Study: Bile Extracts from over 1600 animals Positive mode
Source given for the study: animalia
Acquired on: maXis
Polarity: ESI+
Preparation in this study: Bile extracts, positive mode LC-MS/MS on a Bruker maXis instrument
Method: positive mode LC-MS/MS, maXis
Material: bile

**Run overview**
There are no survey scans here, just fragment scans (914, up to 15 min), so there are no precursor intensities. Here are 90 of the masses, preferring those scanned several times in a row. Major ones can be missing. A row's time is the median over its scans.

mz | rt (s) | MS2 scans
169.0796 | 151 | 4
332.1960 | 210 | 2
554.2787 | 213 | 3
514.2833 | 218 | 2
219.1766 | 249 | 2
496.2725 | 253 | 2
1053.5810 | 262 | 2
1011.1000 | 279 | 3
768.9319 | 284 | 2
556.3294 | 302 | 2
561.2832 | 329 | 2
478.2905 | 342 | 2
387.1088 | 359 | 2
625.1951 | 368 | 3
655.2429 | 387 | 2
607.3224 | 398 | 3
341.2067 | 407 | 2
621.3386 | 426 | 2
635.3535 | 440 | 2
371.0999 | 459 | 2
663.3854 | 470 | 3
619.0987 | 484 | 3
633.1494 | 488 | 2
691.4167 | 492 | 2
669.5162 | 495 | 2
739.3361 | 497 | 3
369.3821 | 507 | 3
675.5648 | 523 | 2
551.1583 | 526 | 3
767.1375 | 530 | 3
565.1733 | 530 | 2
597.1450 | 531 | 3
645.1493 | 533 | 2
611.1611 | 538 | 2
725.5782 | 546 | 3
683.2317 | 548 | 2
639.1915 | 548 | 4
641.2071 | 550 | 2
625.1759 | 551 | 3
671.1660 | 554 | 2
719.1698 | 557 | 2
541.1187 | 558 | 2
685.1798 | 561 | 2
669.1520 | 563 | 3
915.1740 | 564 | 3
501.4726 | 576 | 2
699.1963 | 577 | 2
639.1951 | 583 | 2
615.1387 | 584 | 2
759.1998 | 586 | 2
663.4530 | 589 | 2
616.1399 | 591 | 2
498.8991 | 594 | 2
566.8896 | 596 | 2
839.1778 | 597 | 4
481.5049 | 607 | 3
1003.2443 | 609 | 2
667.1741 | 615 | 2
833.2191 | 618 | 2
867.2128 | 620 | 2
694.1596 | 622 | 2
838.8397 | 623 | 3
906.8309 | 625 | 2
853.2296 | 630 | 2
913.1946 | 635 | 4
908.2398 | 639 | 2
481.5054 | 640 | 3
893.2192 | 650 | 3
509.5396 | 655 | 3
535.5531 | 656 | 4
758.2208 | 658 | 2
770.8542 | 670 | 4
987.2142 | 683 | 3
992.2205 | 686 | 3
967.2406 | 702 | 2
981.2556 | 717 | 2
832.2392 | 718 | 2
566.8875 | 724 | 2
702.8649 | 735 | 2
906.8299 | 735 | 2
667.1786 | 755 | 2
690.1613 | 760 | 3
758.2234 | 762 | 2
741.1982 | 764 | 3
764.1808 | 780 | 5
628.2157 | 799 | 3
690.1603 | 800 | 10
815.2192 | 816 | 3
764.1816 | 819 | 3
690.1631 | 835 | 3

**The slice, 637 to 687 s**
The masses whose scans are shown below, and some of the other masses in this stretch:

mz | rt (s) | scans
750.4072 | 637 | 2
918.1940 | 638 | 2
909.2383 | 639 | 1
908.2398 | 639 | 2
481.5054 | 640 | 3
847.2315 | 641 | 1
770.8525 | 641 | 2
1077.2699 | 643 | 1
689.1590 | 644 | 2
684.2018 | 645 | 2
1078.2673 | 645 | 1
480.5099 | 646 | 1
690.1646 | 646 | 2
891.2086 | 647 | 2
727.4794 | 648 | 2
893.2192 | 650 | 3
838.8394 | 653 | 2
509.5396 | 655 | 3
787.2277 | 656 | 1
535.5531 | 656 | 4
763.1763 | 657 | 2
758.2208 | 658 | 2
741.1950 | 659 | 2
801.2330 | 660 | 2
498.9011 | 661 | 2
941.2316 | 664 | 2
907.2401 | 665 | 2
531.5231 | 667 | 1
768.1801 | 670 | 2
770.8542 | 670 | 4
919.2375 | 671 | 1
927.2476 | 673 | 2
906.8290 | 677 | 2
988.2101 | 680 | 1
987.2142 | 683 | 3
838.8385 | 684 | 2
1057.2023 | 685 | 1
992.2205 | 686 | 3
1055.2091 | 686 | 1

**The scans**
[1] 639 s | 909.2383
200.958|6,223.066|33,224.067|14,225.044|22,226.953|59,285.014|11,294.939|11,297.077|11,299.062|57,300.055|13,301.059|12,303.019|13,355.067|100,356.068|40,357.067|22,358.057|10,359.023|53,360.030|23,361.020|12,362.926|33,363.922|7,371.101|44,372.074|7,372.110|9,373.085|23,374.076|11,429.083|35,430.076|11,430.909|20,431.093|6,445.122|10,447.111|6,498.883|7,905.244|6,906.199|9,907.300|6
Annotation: Reads as siloxane background ion.

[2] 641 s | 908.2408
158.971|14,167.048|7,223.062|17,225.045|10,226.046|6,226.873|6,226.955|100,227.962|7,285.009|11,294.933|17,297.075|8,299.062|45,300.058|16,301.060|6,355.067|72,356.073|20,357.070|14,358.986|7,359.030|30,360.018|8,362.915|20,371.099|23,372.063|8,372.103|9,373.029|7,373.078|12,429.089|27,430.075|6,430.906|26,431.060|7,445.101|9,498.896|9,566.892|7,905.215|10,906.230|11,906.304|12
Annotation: Reads as siloxane background ion.

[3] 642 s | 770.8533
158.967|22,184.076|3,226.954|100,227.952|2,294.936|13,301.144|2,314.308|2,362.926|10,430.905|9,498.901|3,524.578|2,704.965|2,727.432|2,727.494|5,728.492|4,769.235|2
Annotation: Reads as salt cluster ion.

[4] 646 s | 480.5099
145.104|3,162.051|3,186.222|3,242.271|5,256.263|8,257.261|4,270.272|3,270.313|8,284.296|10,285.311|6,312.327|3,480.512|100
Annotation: Tentative composition C32H66NO+.
Assigned peaks: 480.512 C32H66NO+ precursor | 312.327 C20H42NO+ | 284.296 C18H38NO+ | 270.313 C18H40N+ | 256.263 C16H34NO+ | 186.222 C12H28N+

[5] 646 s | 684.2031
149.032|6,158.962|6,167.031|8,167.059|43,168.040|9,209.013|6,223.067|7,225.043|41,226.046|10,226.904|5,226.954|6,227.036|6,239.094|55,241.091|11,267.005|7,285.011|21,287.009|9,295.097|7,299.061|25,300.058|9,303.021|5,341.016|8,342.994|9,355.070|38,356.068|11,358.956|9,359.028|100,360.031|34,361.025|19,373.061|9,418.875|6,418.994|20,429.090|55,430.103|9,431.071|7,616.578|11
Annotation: Reads as siloxane background ion.

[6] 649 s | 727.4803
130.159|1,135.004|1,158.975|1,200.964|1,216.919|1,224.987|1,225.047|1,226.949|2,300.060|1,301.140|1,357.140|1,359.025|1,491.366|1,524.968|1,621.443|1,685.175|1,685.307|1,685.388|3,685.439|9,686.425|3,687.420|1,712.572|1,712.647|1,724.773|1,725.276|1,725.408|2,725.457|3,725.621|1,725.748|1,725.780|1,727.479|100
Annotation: Losses from the precursor: C3H6 to 685.439. By mass alone: 130.159 C8H20N+. No formula scored well. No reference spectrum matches.

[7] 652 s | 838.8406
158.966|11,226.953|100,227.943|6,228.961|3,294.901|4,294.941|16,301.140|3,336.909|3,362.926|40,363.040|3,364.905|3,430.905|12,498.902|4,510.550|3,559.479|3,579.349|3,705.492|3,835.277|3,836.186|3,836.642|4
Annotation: Reads as salt cluster ion.

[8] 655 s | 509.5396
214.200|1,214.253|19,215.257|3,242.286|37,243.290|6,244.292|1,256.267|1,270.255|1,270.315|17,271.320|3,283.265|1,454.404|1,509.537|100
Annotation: Ion C33H69N2O+, likely [M+H]+ of C33H68N2O; structure open. Likely class: Organic carbonic acids and derivatives.
Possible structures for C33H68N2O [M+H]+ (probability): 0.46 1-octadecyl-3-tetradecylurea, CCCCCCCCCCCCCCCCCCNC(=O)NCCCCCCCCCCCCCC | 0.22 1,3-dihexadecylurea, CCCCCCCCCCCCCCCCNC(=O)NCCCCCCCCCCCCCCCC | 0.32 something else
Assigned peaks: 509.537 C33H69N2O+ precursor | 270.315 C18H40N+ | 242.286 C16H36N+ | 214.253 C14H32N+

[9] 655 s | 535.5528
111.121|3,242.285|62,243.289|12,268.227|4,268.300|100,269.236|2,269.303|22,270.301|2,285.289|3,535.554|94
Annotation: Ranked ion formulas (unconfirmed): C35H71N2O+ 0.21. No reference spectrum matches.

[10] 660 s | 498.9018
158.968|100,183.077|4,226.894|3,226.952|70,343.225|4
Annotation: Reads as salt cluster ion. A better scan would help confirm this.

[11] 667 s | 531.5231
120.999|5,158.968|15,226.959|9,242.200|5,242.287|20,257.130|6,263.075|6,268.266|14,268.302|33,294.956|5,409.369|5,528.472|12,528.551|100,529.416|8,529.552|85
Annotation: Tentative composition C33H68N2NaO+. This ion alone may not settle the call. Much of the strong signal is not assigned to this ion.

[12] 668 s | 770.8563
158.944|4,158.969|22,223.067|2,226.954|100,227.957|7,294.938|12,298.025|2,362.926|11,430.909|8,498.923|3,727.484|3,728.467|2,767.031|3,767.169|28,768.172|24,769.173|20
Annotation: Reads as salt cluster ion.

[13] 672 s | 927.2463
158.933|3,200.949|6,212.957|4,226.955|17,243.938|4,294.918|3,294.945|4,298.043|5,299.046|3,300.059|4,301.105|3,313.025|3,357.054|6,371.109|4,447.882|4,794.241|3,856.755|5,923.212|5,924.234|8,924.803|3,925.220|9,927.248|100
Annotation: Reads as siloxane background ion. A better scan would help confirm this.

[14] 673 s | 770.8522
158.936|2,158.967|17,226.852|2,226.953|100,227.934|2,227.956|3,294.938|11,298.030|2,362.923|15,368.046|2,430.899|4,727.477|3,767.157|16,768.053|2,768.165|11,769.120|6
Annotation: Reads as salt cluster ion.

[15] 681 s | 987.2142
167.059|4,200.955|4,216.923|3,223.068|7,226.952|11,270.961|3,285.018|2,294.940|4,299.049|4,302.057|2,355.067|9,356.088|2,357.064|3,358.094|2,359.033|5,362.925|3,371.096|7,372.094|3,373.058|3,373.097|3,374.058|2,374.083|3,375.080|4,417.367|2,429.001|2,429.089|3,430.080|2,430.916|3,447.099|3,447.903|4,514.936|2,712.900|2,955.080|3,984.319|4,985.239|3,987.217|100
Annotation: Reads as siloxane background ion. A better scan would help confirm this.

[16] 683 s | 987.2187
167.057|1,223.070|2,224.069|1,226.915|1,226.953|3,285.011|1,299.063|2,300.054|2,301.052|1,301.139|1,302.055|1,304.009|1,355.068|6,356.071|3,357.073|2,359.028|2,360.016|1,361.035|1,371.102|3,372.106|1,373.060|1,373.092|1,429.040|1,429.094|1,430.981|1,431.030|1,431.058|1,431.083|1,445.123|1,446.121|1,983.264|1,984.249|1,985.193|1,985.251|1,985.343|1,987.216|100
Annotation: Reads as siloxane background ion. A better scan would help confirm this.

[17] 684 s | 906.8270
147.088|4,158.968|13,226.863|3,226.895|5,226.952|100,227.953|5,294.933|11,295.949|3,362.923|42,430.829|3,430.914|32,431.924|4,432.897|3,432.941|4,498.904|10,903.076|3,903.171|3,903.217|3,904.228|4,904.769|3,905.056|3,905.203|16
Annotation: Reads as salt cluster ion.

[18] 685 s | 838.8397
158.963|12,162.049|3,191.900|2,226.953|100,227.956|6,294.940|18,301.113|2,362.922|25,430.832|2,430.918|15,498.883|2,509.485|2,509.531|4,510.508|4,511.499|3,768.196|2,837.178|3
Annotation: Reads as salt cluster ion.

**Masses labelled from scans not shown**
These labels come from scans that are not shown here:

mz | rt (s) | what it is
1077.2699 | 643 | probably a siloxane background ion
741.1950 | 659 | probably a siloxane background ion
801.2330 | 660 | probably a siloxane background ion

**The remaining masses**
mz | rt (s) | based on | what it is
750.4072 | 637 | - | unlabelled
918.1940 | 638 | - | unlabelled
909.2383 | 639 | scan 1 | probably a siloxane background ion
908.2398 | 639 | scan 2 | probably a siloxane background ion
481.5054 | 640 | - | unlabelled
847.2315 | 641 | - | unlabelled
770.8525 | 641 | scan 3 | probably a salt cluster ion
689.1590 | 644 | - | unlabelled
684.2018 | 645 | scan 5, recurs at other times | probably a siloxane background ion (perhaps background, or a peak's tail)
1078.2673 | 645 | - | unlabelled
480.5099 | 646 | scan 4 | tentatively C32H66NO+
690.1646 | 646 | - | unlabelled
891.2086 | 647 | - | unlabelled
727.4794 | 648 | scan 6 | unlabelled
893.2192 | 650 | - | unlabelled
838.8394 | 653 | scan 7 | probably a salt cluster ion
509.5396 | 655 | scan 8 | probably C33H68N2O [M+H]+
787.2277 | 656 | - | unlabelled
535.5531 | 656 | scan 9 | unlabelled
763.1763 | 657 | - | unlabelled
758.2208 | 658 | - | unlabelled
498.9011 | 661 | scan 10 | probably a salt cluster ion
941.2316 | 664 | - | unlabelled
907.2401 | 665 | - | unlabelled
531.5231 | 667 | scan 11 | tentatively C33H68N2NaO+ (the spectrum may be mixed)
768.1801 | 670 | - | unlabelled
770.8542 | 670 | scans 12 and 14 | probably a salt cluster ion
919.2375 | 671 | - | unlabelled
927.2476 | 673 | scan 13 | probably a siloxane background ion
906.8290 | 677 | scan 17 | probably a salt cluster ion
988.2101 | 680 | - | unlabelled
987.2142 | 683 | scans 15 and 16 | probably a siloxane background ion
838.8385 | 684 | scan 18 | probably a salt cluster ion
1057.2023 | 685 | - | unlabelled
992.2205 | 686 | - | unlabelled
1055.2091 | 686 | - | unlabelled